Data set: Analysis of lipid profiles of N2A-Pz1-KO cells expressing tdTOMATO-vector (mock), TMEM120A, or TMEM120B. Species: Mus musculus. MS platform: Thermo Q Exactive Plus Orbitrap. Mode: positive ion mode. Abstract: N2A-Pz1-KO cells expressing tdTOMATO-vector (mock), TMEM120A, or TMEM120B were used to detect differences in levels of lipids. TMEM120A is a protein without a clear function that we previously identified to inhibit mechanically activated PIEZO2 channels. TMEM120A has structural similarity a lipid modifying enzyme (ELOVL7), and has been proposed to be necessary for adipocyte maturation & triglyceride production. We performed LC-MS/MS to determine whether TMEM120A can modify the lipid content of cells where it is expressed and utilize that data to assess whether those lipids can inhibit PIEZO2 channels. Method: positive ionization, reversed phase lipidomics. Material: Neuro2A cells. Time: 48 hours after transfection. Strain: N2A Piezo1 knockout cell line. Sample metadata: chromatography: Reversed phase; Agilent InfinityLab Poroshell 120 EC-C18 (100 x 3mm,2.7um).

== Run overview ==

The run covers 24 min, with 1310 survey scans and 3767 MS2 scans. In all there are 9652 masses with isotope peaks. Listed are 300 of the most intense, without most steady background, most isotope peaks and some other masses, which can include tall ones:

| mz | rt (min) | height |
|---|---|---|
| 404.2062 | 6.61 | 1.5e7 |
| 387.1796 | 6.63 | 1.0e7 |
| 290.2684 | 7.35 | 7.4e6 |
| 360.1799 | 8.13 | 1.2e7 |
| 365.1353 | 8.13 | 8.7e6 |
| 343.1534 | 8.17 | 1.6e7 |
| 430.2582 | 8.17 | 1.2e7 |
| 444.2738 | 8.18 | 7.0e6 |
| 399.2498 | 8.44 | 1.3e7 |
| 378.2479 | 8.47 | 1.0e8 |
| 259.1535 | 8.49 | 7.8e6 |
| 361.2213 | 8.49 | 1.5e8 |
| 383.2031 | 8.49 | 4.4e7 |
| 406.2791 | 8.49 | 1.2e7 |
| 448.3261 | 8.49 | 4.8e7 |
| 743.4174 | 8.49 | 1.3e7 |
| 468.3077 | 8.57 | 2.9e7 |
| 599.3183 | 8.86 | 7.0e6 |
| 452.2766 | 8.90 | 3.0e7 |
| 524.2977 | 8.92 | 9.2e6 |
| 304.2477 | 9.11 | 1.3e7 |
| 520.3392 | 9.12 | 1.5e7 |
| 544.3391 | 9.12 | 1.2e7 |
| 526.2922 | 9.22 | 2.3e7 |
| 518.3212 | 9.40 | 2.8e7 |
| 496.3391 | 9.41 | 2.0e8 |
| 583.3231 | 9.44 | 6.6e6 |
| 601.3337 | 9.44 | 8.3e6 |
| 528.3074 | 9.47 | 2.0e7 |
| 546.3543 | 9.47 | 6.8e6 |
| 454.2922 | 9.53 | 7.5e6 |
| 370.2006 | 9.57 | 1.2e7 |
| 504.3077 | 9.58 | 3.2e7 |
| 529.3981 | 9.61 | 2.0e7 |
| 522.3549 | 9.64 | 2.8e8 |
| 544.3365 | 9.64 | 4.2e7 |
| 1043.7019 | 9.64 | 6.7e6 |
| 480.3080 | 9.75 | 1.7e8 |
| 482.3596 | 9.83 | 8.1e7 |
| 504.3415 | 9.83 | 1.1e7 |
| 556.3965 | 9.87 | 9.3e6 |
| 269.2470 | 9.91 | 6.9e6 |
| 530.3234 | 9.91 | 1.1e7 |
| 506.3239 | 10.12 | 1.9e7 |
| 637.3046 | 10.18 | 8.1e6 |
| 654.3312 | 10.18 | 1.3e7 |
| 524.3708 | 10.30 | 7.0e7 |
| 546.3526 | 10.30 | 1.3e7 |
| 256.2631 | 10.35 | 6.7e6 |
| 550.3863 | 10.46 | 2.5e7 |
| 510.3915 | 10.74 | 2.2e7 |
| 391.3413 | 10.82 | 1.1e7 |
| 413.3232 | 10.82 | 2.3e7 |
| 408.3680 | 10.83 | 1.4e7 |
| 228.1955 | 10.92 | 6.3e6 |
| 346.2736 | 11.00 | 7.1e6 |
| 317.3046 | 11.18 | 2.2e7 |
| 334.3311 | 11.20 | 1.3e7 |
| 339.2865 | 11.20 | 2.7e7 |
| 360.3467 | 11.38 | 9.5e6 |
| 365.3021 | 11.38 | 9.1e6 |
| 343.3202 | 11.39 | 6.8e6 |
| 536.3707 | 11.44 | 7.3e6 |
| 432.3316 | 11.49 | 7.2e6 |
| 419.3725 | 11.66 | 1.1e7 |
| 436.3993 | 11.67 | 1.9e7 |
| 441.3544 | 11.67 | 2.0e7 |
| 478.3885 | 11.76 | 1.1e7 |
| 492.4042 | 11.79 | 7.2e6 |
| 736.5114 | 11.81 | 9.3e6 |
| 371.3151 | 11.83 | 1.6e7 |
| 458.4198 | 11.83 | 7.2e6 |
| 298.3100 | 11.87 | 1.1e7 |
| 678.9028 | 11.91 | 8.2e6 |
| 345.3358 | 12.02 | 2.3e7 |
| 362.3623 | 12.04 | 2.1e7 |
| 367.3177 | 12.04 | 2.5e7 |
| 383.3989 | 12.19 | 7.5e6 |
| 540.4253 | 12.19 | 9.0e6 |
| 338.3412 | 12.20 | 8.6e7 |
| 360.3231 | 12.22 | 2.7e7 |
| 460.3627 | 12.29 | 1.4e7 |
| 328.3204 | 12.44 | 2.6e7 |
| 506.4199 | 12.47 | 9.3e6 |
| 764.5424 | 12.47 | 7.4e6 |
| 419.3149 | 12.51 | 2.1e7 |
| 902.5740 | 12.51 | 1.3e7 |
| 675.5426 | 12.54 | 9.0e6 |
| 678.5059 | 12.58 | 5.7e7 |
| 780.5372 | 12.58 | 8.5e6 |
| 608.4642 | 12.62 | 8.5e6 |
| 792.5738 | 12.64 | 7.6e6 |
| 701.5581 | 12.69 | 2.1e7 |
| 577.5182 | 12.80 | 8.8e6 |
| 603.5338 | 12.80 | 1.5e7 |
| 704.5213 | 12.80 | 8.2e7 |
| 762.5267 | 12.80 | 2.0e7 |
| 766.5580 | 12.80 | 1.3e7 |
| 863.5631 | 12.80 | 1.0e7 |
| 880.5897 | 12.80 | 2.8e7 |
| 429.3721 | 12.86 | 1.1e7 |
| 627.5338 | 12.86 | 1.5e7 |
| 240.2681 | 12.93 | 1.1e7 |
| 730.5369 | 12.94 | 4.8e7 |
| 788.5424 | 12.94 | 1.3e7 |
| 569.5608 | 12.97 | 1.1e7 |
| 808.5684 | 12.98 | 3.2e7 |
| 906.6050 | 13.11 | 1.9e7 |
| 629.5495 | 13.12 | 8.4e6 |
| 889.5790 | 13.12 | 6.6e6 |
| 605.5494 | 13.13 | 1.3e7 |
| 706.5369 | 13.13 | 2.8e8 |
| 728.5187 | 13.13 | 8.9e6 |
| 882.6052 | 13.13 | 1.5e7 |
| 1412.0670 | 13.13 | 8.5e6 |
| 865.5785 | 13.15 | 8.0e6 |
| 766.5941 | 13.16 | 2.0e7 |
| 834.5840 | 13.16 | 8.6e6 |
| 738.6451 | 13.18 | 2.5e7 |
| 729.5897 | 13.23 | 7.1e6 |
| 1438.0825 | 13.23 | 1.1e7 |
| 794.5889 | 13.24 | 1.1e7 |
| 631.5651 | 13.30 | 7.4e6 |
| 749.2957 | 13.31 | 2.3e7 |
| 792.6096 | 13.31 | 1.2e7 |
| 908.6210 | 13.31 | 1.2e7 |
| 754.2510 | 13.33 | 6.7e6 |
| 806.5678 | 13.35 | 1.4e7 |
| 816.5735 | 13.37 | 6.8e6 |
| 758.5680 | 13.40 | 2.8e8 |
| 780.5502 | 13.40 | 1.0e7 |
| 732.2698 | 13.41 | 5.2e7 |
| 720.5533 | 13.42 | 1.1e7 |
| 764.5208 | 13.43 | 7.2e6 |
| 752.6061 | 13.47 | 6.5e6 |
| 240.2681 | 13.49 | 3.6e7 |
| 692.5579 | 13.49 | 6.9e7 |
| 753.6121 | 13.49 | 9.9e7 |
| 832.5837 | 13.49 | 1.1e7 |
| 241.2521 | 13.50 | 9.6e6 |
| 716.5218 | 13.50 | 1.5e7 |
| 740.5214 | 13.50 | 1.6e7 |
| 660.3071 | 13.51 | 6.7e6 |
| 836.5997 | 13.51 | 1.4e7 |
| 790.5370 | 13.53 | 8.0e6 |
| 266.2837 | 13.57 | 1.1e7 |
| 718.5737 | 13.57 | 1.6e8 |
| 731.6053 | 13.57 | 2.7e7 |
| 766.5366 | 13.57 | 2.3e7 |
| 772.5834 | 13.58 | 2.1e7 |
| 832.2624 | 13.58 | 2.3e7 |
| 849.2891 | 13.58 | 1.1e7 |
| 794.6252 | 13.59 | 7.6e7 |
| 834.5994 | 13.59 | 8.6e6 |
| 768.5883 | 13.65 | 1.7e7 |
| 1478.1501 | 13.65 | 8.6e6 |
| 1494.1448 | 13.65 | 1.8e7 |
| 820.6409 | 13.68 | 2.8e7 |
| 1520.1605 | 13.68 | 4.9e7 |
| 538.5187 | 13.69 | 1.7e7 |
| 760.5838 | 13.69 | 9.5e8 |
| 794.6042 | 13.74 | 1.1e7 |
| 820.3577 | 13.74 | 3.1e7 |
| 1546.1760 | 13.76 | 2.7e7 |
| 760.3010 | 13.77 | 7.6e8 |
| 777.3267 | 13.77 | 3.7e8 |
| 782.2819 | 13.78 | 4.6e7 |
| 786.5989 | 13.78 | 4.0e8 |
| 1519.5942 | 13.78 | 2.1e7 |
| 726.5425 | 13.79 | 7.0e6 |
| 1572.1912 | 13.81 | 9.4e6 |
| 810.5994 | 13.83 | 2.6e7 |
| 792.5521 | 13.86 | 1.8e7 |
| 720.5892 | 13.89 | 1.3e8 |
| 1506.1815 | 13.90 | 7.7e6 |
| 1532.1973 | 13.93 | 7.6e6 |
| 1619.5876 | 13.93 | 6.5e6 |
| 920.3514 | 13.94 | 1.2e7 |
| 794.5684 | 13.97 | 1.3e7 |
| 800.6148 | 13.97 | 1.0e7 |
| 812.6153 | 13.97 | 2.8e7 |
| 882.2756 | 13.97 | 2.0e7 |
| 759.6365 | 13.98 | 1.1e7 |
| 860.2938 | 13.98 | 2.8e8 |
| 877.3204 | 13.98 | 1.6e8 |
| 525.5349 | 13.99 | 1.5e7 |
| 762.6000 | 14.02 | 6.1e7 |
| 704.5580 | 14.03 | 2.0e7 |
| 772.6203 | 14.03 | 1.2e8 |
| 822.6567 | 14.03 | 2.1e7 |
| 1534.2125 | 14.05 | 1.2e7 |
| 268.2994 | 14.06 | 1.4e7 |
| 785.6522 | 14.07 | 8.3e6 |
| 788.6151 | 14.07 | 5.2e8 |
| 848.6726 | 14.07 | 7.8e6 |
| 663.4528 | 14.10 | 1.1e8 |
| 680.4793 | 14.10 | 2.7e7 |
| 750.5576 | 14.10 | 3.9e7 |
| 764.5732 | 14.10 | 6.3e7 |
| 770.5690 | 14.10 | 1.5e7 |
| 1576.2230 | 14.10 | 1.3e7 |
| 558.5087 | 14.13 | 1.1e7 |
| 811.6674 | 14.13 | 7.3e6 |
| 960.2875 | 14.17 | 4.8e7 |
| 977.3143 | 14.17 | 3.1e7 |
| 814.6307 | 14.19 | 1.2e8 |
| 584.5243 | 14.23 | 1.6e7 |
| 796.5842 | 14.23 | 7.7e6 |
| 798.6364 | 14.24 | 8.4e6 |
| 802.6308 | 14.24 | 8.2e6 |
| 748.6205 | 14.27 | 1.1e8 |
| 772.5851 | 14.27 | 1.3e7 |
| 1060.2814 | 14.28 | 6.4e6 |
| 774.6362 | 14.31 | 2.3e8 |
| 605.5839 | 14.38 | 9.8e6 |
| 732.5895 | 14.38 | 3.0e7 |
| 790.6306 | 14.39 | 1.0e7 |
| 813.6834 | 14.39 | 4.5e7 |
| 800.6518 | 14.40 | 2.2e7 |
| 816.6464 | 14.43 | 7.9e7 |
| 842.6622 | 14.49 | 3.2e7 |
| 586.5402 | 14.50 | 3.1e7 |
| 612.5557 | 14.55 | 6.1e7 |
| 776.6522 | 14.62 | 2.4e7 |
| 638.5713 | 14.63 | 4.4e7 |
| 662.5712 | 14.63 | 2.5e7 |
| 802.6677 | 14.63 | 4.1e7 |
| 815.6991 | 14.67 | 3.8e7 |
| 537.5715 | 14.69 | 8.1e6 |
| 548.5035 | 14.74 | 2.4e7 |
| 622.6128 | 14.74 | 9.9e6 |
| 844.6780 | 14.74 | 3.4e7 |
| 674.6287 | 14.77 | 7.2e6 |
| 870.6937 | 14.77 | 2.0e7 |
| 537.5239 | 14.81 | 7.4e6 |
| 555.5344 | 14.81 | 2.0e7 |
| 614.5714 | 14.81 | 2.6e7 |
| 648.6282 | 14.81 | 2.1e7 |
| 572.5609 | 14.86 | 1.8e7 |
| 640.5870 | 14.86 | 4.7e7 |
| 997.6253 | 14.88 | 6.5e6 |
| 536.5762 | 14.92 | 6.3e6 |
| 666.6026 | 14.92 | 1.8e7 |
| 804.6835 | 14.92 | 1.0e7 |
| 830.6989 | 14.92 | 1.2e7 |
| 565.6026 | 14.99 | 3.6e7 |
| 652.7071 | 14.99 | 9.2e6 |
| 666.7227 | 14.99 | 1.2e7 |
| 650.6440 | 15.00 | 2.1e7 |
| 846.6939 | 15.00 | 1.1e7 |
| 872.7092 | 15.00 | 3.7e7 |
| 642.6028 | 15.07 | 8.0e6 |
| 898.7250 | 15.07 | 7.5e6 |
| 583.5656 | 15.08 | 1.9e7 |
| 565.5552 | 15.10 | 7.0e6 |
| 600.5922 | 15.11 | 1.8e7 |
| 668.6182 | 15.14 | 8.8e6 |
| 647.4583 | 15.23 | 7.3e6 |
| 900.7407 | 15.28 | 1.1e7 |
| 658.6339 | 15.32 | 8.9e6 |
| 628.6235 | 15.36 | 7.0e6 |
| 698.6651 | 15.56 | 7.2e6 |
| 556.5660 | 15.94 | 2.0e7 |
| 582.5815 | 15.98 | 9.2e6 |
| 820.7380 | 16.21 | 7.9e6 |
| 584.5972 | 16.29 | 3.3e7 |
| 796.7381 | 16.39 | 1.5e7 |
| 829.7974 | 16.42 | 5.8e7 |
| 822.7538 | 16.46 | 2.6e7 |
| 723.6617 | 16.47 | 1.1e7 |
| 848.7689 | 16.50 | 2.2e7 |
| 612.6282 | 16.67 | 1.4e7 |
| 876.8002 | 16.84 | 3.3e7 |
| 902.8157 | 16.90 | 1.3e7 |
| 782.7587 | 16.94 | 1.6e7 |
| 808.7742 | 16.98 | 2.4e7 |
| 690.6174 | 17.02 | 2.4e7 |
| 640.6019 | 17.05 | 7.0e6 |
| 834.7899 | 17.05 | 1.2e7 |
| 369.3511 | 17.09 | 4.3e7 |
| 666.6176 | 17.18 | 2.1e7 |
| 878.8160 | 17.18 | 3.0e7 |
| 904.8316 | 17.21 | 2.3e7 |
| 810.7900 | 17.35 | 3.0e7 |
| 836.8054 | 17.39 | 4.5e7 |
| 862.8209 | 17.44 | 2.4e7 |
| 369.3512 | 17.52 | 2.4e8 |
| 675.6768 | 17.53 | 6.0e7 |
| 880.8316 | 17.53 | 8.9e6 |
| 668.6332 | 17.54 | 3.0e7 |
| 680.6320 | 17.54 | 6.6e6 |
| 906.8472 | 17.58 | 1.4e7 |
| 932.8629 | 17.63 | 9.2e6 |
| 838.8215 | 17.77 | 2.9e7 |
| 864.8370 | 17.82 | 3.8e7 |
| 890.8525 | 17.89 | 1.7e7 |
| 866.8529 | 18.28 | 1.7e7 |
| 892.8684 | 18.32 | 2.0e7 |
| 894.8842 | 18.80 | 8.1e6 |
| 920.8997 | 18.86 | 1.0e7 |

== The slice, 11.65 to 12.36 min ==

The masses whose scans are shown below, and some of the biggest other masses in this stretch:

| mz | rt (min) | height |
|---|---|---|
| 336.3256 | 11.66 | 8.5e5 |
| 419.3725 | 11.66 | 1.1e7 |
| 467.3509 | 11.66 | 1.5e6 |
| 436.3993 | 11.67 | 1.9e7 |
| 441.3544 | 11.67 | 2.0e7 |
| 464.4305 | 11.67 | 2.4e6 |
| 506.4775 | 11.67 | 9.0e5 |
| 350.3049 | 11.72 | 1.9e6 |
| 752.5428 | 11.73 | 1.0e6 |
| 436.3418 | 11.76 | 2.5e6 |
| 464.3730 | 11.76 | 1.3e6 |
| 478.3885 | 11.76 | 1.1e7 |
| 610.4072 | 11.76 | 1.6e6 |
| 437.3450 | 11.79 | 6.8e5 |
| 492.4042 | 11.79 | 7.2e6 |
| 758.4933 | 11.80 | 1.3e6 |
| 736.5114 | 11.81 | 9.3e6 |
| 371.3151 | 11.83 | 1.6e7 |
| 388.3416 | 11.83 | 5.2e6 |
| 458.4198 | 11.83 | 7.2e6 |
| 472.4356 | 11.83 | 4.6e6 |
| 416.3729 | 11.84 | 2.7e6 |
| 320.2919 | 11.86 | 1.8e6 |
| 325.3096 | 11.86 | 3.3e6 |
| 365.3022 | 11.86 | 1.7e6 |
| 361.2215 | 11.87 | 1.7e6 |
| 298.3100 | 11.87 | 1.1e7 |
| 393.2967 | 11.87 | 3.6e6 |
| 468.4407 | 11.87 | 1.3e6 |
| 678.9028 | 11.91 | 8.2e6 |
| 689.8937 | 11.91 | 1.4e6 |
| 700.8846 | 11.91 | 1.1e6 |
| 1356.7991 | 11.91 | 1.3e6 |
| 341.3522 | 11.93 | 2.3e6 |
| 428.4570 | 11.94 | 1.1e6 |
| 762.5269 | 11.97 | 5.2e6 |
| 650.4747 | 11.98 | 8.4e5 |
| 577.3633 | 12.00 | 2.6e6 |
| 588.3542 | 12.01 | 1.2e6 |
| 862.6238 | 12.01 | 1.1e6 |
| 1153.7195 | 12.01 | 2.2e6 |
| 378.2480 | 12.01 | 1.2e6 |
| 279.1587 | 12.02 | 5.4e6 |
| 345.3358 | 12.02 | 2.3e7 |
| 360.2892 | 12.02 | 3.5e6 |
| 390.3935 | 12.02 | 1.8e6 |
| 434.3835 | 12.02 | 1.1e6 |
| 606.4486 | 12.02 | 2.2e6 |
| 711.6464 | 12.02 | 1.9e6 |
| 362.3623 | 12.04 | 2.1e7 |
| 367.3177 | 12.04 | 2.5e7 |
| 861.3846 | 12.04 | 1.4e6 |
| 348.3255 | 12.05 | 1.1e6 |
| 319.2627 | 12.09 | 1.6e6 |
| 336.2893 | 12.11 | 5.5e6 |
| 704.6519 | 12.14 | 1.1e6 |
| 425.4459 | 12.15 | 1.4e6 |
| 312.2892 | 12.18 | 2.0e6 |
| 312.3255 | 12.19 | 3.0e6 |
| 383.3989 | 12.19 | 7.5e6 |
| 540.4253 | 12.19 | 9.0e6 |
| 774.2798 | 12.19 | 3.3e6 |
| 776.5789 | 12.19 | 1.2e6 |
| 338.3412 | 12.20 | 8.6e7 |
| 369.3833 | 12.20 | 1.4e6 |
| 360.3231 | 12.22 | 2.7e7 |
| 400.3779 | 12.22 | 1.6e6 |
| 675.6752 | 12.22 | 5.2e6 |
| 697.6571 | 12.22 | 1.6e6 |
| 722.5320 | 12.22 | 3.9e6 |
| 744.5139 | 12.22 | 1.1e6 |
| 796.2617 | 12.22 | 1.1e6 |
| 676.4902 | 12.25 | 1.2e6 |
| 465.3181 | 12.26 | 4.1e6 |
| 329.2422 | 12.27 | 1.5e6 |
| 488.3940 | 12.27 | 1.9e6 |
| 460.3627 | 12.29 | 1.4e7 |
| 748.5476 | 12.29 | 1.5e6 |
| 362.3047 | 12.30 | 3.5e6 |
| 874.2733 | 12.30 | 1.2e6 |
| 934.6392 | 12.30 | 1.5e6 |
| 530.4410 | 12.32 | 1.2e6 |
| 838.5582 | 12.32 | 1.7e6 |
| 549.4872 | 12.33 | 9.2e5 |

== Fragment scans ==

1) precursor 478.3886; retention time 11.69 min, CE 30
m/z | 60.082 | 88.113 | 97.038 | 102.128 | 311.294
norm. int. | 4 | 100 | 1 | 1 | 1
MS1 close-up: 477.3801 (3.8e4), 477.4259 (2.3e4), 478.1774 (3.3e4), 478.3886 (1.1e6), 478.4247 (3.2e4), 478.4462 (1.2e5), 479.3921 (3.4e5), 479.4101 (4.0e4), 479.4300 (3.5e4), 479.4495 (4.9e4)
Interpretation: Composition C29H52NO4+; not identified further. Confidence 0.93. Class: Steroids and steroid derivatives.
Annotated peaks: 88.113: C5H14N+

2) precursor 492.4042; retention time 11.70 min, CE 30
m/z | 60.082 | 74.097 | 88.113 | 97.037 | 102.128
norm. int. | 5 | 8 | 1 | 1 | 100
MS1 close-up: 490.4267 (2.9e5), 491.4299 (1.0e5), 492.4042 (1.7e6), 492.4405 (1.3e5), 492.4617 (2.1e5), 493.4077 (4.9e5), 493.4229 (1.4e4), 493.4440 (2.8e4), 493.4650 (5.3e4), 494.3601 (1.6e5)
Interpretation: Best ion formula, uncertain: C30H54NO4+. Confidence 0.72.
Annotated peaks: 60.082: C3H10N+ | 74.097: C4H12N+ | 102.128: C6H16N+

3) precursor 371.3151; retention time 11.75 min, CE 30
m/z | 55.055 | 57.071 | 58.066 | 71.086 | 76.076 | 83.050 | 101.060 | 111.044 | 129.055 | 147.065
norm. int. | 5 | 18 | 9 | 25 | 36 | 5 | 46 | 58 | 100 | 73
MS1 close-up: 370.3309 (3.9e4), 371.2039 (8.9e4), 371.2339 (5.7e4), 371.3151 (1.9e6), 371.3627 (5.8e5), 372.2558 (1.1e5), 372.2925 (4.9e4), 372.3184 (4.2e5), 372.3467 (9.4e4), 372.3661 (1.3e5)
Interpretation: C22H42O4, seen as [M+H]+. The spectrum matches Di(2-ethylhexyl) adipate, CCCCC(CC)COC(=O)CCCCC(=O)OCC(CC)CCCC (MSI level 2). Class: Fatty Acyls.
Annotated peaks: 55.055: C4H7+ | 57.071: C4H9+ (piece *CCCC) | 71.086: C5H11+ | 83.050: C5H7O+ | 101.060: C5H9O2+ | 111.044: C6H7O2+ | 129.055: C6H9O3+ | 147.065: C6H11O4+

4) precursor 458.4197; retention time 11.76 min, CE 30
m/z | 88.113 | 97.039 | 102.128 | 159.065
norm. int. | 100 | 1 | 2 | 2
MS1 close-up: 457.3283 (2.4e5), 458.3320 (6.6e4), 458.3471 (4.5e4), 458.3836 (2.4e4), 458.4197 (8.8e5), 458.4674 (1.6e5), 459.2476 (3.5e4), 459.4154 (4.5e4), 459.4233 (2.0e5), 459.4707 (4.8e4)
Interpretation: Composition C27H56NO4+; not identified further. Confidence 0.94.
Annotated peaks: 88.113: C5H14N+

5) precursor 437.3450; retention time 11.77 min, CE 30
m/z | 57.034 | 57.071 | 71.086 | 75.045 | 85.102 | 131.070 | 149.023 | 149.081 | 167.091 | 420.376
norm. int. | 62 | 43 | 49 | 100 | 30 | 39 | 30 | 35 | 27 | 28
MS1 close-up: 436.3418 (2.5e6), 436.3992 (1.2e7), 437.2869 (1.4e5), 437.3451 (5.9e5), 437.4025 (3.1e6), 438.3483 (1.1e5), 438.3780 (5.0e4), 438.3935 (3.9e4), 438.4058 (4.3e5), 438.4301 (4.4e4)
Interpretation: Best ion formula, uncertain: C26H46NO4+. What was isolated is the M+1 isotope of that ion. Confidence 0.82. The spectrum may be mixed.

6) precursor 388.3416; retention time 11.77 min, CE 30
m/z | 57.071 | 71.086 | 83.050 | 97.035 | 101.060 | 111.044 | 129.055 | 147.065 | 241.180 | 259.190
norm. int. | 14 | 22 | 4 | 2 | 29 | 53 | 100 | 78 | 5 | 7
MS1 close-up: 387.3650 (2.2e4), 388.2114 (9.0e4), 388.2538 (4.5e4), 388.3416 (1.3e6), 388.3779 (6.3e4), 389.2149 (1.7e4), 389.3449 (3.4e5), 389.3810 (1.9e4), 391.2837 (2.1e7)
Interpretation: Comes out with scan 3, and together they fit one molecule, C22H42O4, as [M+H]+ there and [M+NH4]+ here. [M+NH4]+ of C22H42O4: Di(2-ethylhexyl) adipate, CCCCC(CC)COC(=O)CCCCC(=O)OCC(CC)CCCC. Confidence 0.93. Class: Fatty Acyls.
Candidates for C22H42O4 [M+NH4]+, with the chance of each: 0.93 Di(2-ethylhexyl) adipate, CCCCC(CC)COC(=O)CCCCC(=O)OCC(CC)CCCC | 0.07 something else
Annotated peaks: 57.071: C4H9+ (piece *CCCC) | 71.086: C5H11+ | 83.050: C5H7O+ | 101.060: C5H9O2+ | 111.044: C6H7O2+ | 129.055: C6H9O3+ | 147.065: C6H11O4+

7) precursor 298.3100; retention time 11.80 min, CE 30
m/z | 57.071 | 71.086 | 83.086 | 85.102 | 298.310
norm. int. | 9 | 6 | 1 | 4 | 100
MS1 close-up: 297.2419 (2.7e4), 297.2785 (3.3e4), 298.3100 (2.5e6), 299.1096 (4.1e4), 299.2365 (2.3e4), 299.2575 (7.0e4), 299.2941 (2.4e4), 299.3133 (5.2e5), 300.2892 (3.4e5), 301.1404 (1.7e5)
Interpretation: Composition C19H40NO+; not identified further. Confidence 1.00.
Annotated peaks: 57.071: C4H9+ | 71.086: C5H11+ | 83.086: C6H11+ | 85.102: C6H13+ | 298.310: C19H40NO+ (precursor)

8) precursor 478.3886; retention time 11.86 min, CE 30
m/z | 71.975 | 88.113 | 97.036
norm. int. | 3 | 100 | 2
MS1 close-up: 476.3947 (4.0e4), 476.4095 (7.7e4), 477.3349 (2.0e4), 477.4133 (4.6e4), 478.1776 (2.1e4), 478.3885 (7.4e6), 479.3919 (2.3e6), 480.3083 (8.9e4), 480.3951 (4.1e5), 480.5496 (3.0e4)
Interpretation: Composition C29H52NO4+; not identified further. Confidence 0.92. Class: Steroids and steroid derivatives.
Annotated peaks: 88.113: C5H14N+

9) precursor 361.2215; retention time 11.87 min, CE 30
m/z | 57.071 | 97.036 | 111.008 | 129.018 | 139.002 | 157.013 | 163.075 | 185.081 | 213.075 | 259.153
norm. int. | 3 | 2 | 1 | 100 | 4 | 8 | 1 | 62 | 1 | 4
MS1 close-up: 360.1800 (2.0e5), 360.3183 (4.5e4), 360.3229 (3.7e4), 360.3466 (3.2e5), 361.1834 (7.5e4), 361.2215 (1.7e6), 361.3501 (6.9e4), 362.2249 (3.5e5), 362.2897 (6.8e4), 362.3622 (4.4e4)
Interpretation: C18H32O7, seen as [M+H]+. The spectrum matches Tributyl citrate, CCCCOC(=O)CC(O)(CC(=O)OCCCC)C(=O)OCCCC (MSI level 2). Compound class: Carboxylic acids and derivatives.
Annotated peaks: 57.071: C4H9+ (piece *CCCC) | 111.008: C5H3O3+ | 129.018: C5H5O4+ | 157.013: C6H5O5+ | 185.081: C9H13O4+

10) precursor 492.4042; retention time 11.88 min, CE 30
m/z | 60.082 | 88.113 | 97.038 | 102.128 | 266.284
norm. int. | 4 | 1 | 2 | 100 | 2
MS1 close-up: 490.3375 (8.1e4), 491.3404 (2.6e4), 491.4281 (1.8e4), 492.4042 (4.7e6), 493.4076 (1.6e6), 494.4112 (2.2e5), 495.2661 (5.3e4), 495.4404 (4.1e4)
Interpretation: Best ion formula, uncertain: C30H54NO4+. Confidence 0.67.
Annotated peaks: 102.128: C6H16N+

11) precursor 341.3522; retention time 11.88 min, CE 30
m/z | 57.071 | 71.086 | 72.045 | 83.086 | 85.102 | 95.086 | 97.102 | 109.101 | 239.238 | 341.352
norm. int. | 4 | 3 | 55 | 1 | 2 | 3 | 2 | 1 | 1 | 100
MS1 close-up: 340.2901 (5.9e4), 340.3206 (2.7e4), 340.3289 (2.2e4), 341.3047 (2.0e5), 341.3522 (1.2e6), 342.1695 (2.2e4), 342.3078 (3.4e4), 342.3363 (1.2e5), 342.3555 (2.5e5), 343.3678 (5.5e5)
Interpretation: C21H45N2O+ fits the precursor's mass; [M+H]+ of C21H44N2O. Structure not assigned.
Annotated peaks: 57.071: C4H9+ | 71.086: C5H11+ | 72.045: C3H6NO+ | 95.086: C7H11+ | 341.352: C21H45N2O+ (precursor)

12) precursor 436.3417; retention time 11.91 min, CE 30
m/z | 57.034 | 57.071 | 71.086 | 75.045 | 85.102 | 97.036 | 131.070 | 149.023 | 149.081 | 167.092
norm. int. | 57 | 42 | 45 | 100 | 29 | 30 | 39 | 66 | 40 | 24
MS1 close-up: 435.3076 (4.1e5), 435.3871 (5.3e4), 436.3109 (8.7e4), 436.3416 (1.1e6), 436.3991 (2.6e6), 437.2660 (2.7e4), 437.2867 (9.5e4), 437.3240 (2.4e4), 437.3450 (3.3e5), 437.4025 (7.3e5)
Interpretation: Best ion formula, uncertain: C26H46NO4+. A better scan would help confirm this. Confidence 0.83. The spectrum may be mixed.
Candidates for C26H42O4 [M+NH4]+, with the chance of each: 0.20 Diisononyl phthalate, CC(C)CCCCCCOC(=O)c1ccccc1C(=O)OCCCCCCC(C)C | 0.80 something else
Annotated peaks: 57.034: C3H5O+ | 57.071: C4H9+ | 71.086: C5H11+ | 75.045: C3H7O2+ | 85.102: C6H13+ | 131.070: C6H11O3+ | 149.023: C8H5O3+ | 149.081: C6H13O4+

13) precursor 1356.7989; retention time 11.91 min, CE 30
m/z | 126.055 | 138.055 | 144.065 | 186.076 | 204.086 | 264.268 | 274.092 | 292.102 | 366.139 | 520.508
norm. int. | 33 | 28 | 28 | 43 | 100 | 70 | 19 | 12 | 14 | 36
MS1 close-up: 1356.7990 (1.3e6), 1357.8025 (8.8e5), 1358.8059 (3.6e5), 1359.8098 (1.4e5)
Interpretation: C65H118N3O26+; most likely C65H117N3O26 as [M+H]+. No structure assigned. Confidence 0.98. Class: Sphingolipids.
Candidates for C65H117N3O26 [M+H]+, with the chance of each: 0.48 GM2 d18:1/16:0, CCCCCCCCCCCCCC=CC(O)C(COC1OC(CO)C(OC2OC(CO)C(OC3OC(CO)C(O)C(O)C3NC(C)=O)C(OC3(C(=O)O)CC(O)C(NC(C)=O)C(C(O)C(O)CO)O3)C2O)C(O)C1O)NC(=O)CCCCCCCCCCCCCCC | 0.05 CCCCCCCCCCCCCC=CC(O)C(COC1OC(CO)C(OC2OC(CO)C(OC3OC(COC4(C(=O)O)CC(O)C(NC(C)=O)C(C(O)C(O)CO)O4)C(O)C(O)C3NC(C)=O)C(O)C2O)C(O)C1O)NC(=O)CCCCCCCCCCCCCCC | 0.47 something else
Annotated peaks: 126.055: C6H8NO2+ | 138.055: C7H8NO2+ | 144.065: C6H10NO3+ | 186.076: C8H12NO4+ | 204.086: C8H14NO5+

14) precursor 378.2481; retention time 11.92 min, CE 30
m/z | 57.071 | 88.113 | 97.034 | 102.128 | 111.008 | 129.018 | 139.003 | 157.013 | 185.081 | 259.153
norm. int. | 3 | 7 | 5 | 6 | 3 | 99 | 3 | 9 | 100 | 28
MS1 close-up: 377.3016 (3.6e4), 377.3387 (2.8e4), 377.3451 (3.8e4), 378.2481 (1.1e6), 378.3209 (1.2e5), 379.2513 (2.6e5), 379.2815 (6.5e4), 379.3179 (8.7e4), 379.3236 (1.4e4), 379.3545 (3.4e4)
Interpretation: Composition C18H36NO7+; not identified further. Confidence 0.92. Class: Carboxylic acids and derivatives.
Annotated peaks: 129.018: C5H5O4+ | 157.013: C6H5O5+ | 185.081: C9H13O4+

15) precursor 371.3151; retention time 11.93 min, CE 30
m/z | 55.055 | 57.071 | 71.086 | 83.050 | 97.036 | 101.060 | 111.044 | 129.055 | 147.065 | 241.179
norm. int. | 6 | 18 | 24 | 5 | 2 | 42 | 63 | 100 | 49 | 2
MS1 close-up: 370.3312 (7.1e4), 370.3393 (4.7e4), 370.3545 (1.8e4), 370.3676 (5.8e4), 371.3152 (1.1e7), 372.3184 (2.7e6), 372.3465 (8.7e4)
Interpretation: [M+H]+ of Di(2-ethylhexyl) adipate (C22H42O4); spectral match. C(CC)(CCCC)COC(=O)CCCCC(=O)OCC(CC)CCCC. (Fatty Acyls).
Annotated peaks: 55.055: C4H7+ | 57.071: C4H9+ (piece *CCCC) | 71.086: C5H11+ | 83.050: C5H7O+ | 101.060: C5H9O2+ | 111.044: C6H7O2+ | 129.055: C6H9O3+ | 147.065: C6H11O4+

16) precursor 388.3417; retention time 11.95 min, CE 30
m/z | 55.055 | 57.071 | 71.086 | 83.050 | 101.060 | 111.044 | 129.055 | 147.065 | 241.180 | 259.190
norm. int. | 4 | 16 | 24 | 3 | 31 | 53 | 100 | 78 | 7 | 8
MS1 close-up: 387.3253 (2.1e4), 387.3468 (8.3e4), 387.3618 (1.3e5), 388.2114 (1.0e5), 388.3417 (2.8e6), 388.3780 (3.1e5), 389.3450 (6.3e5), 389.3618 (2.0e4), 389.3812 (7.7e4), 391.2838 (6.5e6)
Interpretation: Appears at about the same time as scan 3, and together they fit one molecule, C22H42O4, as [M+H]+ there and [M+NH4]+ here. [M+NH4]+ of C22H42O4: Di(2-ethylhexyl) adipate, CCCCC(CC)COC(=O)CCCCC(=O)OCC(CC)CCCC. Confidence 0.92. Class: Fatty Acyls.
Candidates for C22H42O4 [M+NH4]+, with the chance of each: 0.92 Di(2-ethylhexyl) adipate, CCCCC(CC)COC(=O)CCCCC(=O)OCC(CC)CCCC | 0.08 something else
Annotated peaks: 57.071: C4H9+ (piece *CCCC) | 71.086: C5H11+ | 101.060: C5H9O2+ | 111.044: C6H7O2+ | 129.055: C6H9O3+ | 147.065: C6H11O4+ | 259.190: C14H27O4+ (piece *OC(=O)CCCCC(=O)OCC(CC)CCCC)

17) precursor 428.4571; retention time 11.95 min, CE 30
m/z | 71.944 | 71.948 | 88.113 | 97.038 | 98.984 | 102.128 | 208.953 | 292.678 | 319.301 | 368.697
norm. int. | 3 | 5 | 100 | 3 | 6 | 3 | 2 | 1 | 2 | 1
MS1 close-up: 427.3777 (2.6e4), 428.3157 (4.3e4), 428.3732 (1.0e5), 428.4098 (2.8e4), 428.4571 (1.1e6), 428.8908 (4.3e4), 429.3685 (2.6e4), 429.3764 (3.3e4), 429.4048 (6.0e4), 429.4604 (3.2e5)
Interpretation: By mass alone: 88.113 C5H14N+. Candidate ion formulas, none certain: C26H58N3O+ 0.19. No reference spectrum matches.

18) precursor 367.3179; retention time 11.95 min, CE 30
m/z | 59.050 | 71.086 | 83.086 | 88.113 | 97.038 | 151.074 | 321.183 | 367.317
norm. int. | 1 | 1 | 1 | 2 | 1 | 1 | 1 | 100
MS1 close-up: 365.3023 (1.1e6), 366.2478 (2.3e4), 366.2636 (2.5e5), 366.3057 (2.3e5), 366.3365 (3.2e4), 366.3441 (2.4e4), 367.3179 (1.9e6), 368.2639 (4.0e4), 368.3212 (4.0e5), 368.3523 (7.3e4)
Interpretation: Composition C21H44NaO3+; not identified further. This ion alone may not settle the call.

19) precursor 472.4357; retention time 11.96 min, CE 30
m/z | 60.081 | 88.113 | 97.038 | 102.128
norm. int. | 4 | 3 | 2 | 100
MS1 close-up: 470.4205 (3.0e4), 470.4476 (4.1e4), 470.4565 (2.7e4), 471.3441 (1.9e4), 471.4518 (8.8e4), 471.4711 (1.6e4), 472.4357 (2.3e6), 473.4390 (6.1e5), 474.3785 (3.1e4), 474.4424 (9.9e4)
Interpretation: Best ion formula, uncertain: C28H58NO4+. A better scan would help confirm this. Confidence 0.82.
Annotated peaks: 102.128: C6H16N+

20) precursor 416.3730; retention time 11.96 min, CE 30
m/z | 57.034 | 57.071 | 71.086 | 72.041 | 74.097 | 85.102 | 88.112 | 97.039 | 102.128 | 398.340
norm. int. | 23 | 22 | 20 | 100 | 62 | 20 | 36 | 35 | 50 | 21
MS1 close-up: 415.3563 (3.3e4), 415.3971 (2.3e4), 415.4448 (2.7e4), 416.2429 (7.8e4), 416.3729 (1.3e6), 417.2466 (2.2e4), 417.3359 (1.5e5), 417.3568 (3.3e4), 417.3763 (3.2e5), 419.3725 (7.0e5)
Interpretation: Best ion formula, uncertain: C24H50NO4+. Confidence 0.71.
Annotated peaks: 57.034: C3H5O+ | 57.071: C4H9+ | 71.086: C5H11+ | 85.102: C6H13+

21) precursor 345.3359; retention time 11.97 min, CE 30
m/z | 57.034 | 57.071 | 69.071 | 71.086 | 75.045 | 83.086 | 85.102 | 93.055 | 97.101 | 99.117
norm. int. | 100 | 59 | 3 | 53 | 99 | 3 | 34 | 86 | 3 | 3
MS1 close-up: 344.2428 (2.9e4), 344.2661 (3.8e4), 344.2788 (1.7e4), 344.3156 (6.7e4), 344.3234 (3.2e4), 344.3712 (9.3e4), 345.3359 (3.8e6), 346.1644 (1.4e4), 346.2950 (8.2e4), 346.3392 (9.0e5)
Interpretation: Elutes with scan 18, and the two masses fit one molecule, C21H44O3, as [M+Na]+ there and [M+H]+ here. [M+H]+ of MG O-18:0, C21H44O3; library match, given at the level the spectrum supports. Compound class: ether monoacylglycerol.
Annotated peaks: 57.034: C3H5O+ | 57.071: C4H9+ | 71.086: C5H11+ | 75.045: C3H7O2+ | 83.086: C6H11+ | 85.102: C6H13+ | 93.055: C3H9O3+ | 97.101: C7H13+ | 99.117: C7H15+

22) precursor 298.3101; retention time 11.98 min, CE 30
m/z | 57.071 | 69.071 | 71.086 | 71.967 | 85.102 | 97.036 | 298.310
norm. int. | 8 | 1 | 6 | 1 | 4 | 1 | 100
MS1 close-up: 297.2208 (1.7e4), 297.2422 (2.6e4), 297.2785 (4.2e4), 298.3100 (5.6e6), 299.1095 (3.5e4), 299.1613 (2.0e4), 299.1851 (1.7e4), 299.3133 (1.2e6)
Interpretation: Composition C19H40NO+; not identified further. Confidence 1.00.
Annotated peaks: 57.071: C4H9+ | 69.071: C5H9+ | 71.086: C5H11+ | 85.102: C6H13+ | 298.310: C19H40NO+ (precursor)

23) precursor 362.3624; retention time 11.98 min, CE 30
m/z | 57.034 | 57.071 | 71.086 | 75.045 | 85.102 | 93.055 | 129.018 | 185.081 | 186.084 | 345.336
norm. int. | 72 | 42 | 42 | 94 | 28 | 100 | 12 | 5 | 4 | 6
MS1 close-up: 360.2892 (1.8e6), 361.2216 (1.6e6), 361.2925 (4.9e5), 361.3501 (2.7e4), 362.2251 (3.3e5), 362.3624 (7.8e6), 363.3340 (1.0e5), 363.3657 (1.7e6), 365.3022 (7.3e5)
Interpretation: Appears at about the same time as scan 21, and the two masses fit one molecule, C21H44O3, as [M+H]+ there and [M+NH4]+ here. [M+NH4]+ of MG O-18:0, C21H44O3. Confidence 1.00.
Annotated peaks: 57.034: C3H5O+ | 57.071: C4H9+ | 71.086: C5H11+ | 75.045: C3H7O2+ | 85.102: C6H13+ | 93.055: C3H9O3+ | 345.336: C21H45O3+

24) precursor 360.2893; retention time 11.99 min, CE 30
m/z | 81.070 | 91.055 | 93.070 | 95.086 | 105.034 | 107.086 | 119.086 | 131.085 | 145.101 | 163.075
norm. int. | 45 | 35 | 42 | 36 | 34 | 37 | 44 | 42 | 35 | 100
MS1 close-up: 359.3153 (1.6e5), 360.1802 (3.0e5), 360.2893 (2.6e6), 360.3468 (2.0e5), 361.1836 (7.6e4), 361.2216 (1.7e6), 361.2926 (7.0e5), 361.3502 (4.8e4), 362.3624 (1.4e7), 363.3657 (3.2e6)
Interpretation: Best ion formula, uncertain: C23H38NO2+. Confidence 0.81.
Annotated peaks: 81.070: C6H9+ | 91.055: C7H7+ | 93.070: C7H9+ | 95.086: C7H11+ | 105.034: C7H5O+ | 107.086: C8H11+ | 119.086: C9H11+ | 131.085: C10H11+ | 145.101: C11H13+ | 163.075: C10H11O2+

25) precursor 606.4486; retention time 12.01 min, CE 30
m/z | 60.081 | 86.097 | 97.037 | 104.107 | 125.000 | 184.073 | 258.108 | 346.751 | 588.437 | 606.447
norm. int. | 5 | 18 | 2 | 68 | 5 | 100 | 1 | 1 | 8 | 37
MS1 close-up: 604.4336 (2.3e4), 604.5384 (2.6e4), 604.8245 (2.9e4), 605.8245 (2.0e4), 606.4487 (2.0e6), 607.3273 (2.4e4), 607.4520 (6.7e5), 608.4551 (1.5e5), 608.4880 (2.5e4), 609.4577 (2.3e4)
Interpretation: lysophosphatidylcholine; LPC 24:1; C32H64NO7P; [M+H]+.
Annotated peaks: 60.081: C3H10N+ | 86.097: C5H12N+ | 104.107: C5H14NO+ | 125.000: C2H6O4P+ | 184.073: C5H15NO4P+ | 606.447: C32H65NO7P+ (precursor)

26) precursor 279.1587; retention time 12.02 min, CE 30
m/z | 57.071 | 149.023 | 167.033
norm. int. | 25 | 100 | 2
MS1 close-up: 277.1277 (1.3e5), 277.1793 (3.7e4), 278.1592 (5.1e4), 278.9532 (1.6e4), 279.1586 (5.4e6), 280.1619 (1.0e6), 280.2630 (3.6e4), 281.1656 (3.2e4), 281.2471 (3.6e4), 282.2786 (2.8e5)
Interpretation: C16H23O4+; most likely C16H22O4 as [M+H]+. No structure assigned. Confidence 1.00. Class: Benzene and substituted derivatives.
Annotated peaks: 57.071: C4H9+ | 149.023: C8H5O3+

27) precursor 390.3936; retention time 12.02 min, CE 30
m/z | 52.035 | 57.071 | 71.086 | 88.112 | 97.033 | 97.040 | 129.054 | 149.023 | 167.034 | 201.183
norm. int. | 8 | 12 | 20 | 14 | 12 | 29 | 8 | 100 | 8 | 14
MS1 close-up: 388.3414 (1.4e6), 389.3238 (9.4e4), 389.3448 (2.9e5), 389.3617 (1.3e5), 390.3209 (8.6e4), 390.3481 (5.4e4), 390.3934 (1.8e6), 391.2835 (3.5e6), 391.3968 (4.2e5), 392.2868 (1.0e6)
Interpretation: By mass alone: 97.040 C4H5N2O+, 88.112 C5H14N+, 71.086 C5H11+. No confident formula. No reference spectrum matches.

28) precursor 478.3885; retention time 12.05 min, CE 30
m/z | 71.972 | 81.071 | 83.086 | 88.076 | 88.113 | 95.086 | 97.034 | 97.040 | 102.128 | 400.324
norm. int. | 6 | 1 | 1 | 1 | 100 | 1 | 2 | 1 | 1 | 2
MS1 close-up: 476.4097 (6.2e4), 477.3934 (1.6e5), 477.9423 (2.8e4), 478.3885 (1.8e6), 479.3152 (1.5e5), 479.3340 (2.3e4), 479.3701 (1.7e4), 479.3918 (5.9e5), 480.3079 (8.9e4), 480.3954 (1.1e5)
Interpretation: Composition C29H52NO4+; not identified further. Confidence 0.97.
Annotated peaks: 88.113: C5H14N+

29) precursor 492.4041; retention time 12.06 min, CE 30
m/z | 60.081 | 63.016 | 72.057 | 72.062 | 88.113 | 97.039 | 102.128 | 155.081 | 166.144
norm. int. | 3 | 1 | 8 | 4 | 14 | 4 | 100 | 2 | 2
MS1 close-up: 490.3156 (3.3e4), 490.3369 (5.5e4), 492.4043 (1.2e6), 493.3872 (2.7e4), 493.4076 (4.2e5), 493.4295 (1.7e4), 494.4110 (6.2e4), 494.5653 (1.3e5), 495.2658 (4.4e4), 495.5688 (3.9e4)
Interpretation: Best ion formula, uncertain: C30H54NO4+. A better scan would help confirm this. Confidence 0.69.
Annotated peaks: 88.113: C5H14N+ | 102.128: C6H16N+

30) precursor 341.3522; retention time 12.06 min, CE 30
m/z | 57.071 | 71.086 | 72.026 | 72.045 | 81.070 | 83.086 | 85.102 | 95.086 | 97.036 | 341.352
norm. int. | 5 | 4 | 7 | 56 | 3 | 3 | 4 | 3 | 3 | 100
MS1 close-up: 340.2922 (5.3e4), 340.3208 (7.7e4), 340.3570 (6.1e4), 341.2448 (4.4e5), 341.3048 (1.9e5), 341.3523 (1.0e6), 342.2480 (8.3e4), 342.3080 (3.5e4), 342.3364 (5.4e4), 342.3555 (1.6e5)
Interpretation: Candidate ion formulas, none certain: C21H45N2O+ 0.83. If right, neutral C21H44N2O, [M+H]+. If C21H45N2O+: peaks explained: 95.086 C7H11+, 85.102 C6H13+, 83.086 C6H11+, 81.070 C6H9+, 72.045 C3H6NO+, 71.086 C5H11+, 57.071 C4H9+. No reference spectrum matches.

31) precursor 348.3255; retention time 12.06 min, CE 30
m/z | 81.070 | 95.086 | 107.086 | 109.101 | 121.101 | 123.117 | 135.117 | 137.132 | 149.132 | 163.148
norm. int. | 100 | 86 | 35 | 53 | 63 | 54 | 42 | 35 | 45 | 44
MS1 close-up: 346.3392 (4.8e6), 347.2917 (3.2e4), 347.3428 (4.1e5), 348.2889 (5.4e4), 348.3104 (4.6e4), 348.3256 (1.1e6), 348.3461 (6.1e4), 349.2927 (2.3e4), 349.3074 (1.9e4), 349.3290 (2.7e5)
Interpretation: Composition C23H42NO+; not identified further. Confidence 0.99.
Annotated peaks: 81.070: C6H9+ | 95.086: C7H11+ | 107.086: C8H11+ | 109.101: C8H13+ | 121.101: C9H13+ | 123.117: C9H15+ | 135.117: C10H15+ | 137.132: C10H17+ | 149.132: C11H17+ | 163.148: C12H19+

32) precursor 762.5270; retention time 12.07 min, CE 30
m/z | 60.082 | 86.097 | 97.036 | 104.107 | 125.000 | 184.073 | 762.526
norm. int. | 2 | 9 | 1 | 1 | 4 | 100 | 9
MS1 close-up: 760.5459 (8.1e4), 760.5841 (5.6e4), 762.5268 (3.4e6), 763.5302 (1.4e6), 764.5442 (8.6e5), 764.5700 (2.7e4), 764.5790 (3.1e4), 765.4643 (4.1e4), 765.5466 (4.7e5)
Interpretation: C40H77NO10P+; most likely C40H76NO10P as [M+H]+. No structure assigned. Confidence 0.97. Class: Glycerophospholipids.
Annotated peaks: 86.097: C5H12N+ | 184.073: C5H15NO4P+ | 762.526: C40H77NO10P+ (precursor)

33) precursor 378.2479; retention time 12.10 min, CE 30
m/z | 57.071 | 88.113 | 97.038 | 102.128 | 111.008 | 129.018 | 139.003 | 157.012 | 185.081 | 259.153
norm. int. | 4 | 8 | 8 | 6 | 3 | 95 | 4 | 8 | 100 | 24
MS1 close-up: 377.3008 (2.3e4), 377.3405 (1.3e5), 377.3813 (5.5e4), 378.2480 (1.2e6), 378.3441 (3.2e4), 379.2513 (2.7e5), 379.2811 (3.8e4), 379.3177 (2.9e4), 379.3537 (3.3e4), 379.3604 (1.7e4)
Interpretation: Composition C18H36NO7+; not identified further. Confidence 0.92. Class: Carboxylic acids and derivatives.
Annotated peaks: 57.071: C4H9+ | 129.018: C5H5O4+ | 185.081: C9H13O4+

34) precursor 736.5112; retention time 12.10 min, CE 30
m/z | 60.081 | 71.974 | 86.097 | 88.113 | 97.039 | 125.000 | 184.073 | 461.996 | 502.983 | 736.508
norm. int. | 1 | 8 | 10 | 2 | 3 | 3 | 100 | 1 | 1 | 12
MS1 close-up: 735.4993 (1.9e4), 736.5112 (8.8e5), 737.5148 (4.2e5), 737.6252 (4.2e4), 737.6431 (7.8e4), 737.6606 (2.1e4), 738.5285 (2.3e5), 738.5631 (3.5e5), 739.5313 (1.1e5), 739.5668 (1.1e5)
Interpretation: Tentatively the lipid PC 30:1;O2 (C38H74NO10P, [M+H]+). Confidence 0.81.
Annotated peaks: 86.097: C5H12N+ | 184.073: C5H15NO4P+ | 736.508: C38H75NO10P+ (precursor)

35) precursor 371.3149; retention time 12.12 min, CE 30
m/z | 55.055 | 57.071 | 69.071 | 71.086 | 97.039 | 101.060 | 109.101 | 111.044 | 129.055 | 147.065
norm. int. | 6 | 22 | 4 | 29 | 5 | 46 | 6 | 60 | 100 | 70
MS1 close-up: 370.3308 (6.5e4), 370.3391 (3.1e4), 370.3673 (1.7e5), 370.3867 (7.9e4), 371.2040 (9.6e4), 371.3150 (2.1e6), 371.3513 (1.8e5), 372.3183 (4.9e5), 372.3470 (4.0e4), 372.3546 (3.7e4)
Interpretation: Neutral formula C22H42O4 ([M+H]+); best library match Di(2-ethylhexyl) adipate, SMILES CCCCC(CC)COC(=O)CCCCC(=O)OCC(CC)CCCC. Class: Lipids and lipid-like molecules > Fatty Acyls.
Annotated peaks: 55.055: C4H7+ | 57.071: C4H9+ (piece *CCCC) | 71.086: C5H11+ | 101.060: C5H9O2+ | 111.044: C6H7O2+ | 129.055: C6H9O3+ | 147.065: C6H11O4+

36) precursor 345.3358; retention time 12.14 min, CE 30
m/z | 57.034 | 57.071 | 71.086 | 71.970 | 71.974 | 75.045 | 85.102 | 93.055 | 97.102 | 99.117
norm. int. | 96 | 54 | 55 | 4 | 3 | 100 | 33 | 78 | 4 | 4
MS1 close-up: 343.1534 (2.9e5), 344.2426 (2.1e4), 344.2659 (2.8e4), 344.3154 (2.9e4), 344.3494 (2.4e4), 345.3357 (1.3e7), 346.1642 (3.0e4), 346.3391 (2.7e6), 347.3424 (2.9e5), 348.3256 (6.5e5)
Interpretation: Comes out with scan 18, and the two masses fit one molecule, C21H44O3, as [M+Na]+ there and [M+H]+ here. C21H44O3, seen as [M+H]+: MG O-18:0. Belongs to ether monoacylglycerol.
Annotated peaks: 57.034: C3H5O+ | 57.071: C4H9+ | 71.086: C5H11+ | 75.045: C3H7O2+ | 85.102: C6H13+ | 93.055: C3H9O3+ | 97.102: C7H13+ | 99.117: C7H15+

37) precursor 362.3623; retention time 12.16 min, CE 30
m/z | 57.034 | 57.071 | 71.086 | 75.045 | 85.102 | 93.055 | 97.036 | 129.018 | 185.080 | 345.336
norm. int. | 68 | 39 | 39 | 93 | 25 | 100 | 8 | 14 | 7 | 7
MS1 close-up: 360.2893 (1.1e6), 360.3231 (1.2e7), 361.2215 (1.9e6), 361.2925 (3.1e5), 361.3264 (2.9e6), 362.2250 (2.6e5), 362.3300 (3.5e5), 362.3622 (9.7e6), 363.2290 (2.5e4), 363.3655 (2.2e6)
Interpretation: Elutes with scan 21, and the two masses fit one molecule, C21H44O3, as [M+H]+ there and [M+NH4]+ here. [M+NH4]+ of MG O-18:0, C21H44O3. Confidence 1.00.
Annotated peaks: 57.034: C3H5O+ | 57.071: C4H9+ | 71.086: C5H11+ | 75.045: C3H7O2+ | 85.102: C6H13+ | 93.055: C3H9O3+

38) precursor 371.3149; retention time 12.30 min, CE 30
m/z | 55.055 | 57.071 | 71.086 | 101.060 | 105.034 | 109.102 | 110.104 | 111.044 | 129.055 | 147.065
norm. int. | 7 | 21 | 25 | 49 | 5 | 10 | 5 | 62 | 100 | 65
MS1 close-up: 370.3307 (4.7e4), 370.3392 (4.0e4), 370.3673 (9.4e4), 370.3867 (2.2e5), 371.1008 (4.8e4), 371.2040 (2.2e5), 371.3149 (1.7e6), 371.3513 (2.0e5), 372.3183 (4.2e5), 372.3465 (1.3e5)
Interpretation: Likely Di(2-ethylhexyl) adipate, CCCCC(CC)COC(=O)CCCCC(=O)OCC(CC)CCCC or a close isomer (C22H42O4, [M+H]+). Confidence 0.88. Class: Fatty Acyls.
Candidates for C22H42O4 [M+H]+, with the chance of each: 0.44 Di(2-ethylhexyl) adipate, CCCCC(CC)COC(=O)CCCCC(=O)OCC(CC)CCCC | 0.56 something else
Annotated peaks: 55.055: C4H7+ | 57.071: C4H9+ | 71.086: C5H11+ | 101.060: C5H9O2+ | 105.034: C7H5O+ | 109.102: C8H13+ | 111.044: C6H7O2+ | 129.055: C6H9O3+ | 147.065: C6H11O4+

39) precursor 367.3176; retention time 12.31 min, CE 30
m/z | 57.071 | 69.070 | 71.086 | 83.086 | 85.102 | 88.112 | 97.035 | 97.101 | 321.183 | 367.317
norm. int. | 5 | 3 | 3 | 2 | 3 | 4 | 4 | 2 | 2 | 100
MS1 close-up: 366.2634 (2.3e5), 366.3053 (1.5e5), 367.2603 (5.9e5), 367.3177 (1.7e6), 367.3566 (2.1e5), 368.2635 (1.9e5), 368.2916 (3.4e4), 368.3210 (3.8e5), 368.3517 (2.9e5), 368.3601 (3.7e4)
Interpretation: This mass peaks at the same time as that of scan 21, and the two masses fit one molecule, C21H44O3, as [M+H]+ there and [M+Na]+ here. [M+Na]+ of MG O-18:0, C21H44O3. This ion alone may not settle the call. Confidence 0.93.
Annotated peaks: 57.071: C4H9+ | 69.070: C5H9+ | 71.086: C5H11+ | 83.086: C6H11+ | 85.102: C6H13+ | 97.101: C7H13+ | 367.317: C21H44NaO3+ (precursor)

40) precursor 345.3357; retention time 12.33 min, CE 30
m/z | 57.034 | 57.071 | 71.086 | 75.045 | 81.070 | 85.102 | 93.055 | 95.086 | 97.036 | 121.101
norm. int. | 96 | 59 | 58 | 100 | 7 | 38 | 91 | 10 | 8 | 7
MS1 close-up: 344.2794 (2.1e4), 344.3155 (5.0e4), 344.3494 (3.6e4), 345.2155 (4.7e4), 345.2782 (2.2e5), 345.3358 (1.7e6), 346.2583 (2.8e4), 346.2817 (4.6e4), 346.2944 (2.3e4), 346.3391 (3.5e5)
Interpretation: This mass peaks at the same time as that of scan 18, and the two masses fit one molecule, C21H44O3, as [M+Na]+ there and [M+H]+ here. C21H44O3, seen as [M+H]+: MG O-18:0. Class: ether monoacylglycerol.
Annotated peaks: 57.034: C3H5O+ | 57.071: C4H9+ | 71.086: C5H11+ | 75.045: C3H7O2+ | 81.070: C6H9+ | 85.102: C6H13+ | 93.055: C3H9O3+ | 95.086: C7H11+

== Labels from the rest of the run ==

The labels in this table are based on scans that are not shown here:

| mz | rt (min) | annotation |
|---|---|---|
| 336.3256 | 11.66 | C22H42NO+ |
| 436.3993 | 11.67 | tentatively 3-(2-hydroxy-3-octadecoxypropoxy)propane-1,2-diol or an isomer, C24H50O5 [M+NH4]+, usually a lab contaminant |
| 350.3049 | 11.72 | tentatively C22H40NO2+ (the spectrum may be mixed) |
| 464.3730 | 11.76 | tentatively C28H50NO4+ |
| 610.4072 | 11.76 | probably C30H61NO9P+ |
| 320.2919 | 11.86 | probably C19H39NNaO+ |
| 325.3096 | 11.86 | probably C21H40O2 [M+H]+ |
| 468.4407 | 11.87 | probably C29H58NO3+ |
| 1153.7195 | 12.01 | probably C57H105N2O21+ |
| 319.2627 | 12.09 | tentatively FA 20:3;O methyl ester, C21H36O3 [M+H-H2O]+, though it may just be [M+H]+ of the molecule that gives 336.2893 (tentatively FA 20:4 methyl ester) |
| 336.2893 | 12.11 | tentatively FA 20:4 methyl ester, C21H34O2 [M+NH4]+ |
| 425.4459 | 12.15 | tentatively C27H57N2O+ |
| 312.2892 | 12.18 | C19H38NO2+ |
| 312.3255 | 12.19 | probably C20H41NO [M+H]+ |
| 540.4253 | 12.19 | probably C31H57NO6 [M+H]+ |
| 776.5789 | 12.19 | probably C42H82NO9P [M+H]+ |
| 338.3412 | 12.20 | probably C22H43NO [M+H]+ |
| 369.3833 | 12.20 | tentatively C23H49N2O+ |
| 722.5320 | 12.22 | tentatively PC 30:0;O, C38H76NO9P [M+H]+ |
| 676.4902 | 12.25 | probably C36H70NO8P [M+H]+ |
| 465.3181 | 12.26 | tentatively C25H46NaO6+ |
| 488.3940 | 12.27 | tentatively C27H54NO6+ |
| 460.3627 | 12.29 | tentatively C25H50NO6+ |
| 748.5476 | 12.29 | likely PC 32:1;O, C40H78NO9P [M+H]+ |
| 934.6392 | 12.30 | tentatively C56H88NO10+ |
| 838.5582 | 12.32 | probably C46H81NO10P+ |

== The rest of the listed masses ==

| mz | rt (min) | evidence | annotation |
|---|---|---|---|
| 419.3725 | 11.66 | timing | probably [M+H]+ of the molecule that gives 436.3993 (C24H50O5), usually a lab contaminant |
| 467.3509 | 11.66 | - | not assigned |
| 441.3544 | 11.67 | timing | probably [M+Na]+ of the molecule that gives 436.3993 (C24H50O5), usually a lab contaminant |
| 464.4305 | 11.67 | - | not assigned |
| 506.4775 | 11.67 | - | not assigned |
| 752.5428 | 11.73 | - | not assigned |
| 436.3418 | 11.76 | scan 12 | tentatively C26H46NO4+ (the spectrum may be mixed) |
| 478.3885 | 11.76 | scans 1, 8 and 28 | C29H52NO4+ |
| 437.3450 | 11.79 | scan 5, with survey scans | probably an isotope peak of 436.3418 |
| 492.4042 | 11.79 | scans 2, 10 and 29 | tentatively C30H54NO4+ |
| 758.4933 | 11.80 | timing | probably [M+Na]+ of the molecule that gives 736.5114 (tentatively PC 30:1;O2) |
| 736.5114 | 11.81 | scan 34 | tentatively PC 30:1;O2, C38H74NO10P [M+H]+ |
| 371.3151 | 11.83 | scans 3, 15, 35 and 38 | putatively Di(2-ethylhexyl) adipate, C22H42O4 [M+H]+, usually a lab contaminant |
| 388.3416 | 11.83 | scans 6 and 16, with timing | probably [M+NH4]+ of the molecule that gives 371.3151 (putatively Di(2-ethylhexyl) adipate), usually a lab contaminant |
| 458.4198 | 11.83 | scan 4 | C27H56NO4+ |
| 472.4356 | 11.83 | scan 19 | tentatively C28H58NO4+ |
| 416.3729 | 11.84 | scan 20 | tentatively C24H50NO4+ |
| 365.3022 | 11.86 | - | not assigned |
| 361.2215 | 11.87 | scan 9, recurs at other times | putatively Tributyl citrate, C18H32O7 [M+H]+, usually a lab contaminant (perhaps background, or a peak's tail) |
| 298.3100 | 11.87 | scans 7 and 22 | C19H40NO+ |
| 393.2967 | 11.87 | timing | probably [M+Na]+ of the molecule that gives 371.3151 (putatively Di(2-ethylhexyl) adipate), usually a lab contaminant |
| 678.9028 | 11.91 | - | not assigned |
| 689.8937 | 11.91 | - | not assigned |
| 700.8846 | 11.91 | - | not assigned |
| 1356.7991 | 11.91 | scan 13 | probably C65H117N3O26 [M+H]+ |
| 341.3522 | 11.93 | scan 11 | probably C21H44N2O [M+H]+ |
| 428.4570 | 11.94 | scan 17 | not assigned |
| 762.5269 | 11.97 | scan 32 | probably C40H76NO10P [M+H]+ |
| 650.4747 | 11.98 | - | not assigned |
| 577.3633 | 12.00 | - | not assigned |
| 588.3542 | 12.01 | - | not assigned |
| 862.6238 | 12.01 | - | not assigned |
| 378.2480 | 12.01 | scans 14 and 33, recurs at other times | C18H36NO7+ (perhaps background, or a peak's tail) |
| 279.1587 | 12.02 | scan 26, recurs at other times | probably C16H22O4 [M+H]+ (perhaps background, or a peak's tail) |
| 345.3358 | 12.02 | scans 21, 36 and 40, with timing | probably [M+H]+ of the molecule that gives 367.3177 (likely MG O-18:0) |
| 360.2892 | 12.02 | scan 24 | tentatively C23H38NO2+ |
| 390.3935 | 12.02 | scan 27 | not assigned |
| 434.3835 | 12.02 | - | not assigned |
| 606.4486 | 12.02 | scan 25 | LPC 24:1, C32H64NO7P [M+H]+ |
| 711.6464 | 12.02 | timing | probably [2M+Na]+ of the molecule that gives 367.3177 (likely MG O-18:0) |
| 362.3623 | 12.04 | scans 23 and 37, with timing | probably [M+NH4]+ of the molecule that gives 367.3177 (likely MG O-18:0) |
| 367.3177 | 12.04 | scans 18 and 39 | likely MG O-18:0, C21H44O3 [M+Na]+ |
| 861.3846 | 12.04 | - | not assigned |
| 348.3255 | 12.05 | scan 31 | C23H42NO+ |
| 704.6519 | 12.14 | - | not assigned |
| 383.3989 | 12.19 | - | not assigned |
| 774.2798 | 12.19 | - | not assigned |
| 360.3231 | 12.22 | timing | probably [M+Na]+ of the molecule that gives 338.3412 (C22H43NO) |
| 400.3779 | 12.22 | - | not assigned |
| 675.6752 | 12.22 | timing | probably [2M+H]+ of the molecule that gives 338.3412 (C22H43NO) |
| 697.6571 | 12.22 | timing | probably [2M+Na]+ of the molecule that gives 338.3412 (C22H43NO) |
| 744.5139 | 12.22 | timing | probably [M+Na]+ of the molecule that gives 722.5320 (tentatively PC 30:0;O) |
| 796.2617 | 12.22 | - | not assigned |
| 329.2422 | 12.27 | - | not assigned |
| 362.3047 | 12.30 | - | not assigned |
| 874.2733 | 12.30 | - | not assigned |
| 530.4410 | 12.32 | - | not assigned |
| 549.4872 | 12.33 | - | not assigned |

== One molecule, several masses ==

- At 11.67 min, 3 masses probably come from one molecule, tentatively 3-(2-hydroxy-3-octadecoxypropoxy)propane-1,2-diol or an isomer (C24H50O5), usually a lab contaminant: 436.3993 [M+NH4]+, 419.3725 [M+H]+ and 441.3544 [M+Na]+.
- At 11.81 min, 2 masses probably come from one molecule, tentatively PC 30:1;O2 (C38H74NO10P): 736.5114 [M+H]+ and 758.4933 [M+Na]+.
- At 11.83 min, 3 masses probably come from one molecule, putatively Di(2-ethylhexyl) adipate (C22H42O4), usually a lab contaminant: 371.3151 [M+H]+, 393.2967 [M+Na]+ and 388.3416 [M+NH4]+.
- At 12.04 min, 4 masses probably come from one molecule, likely MG O-18:0 (C21H44O3): 367.3177 [M+Na]+, 345.3358 [M+H]+, 362.3623 [M+NH4]+ and 711.6464 [2M+Na]+.
- At 12.20 min, 4 masses probably come from one molecule, C22H43NO: 338.3412 [M+H]+, 360.3231 [M+Na]+, 675.6752 [2M+H]+ and 697.6571 [2M+Na]+.
- At 12.22 min, 2 masses probably come from one molecule, tentatively PC 30:0;O (C38H76NO9P): 722.5320 [M+H]+ and 744.5139 [M+Na]+.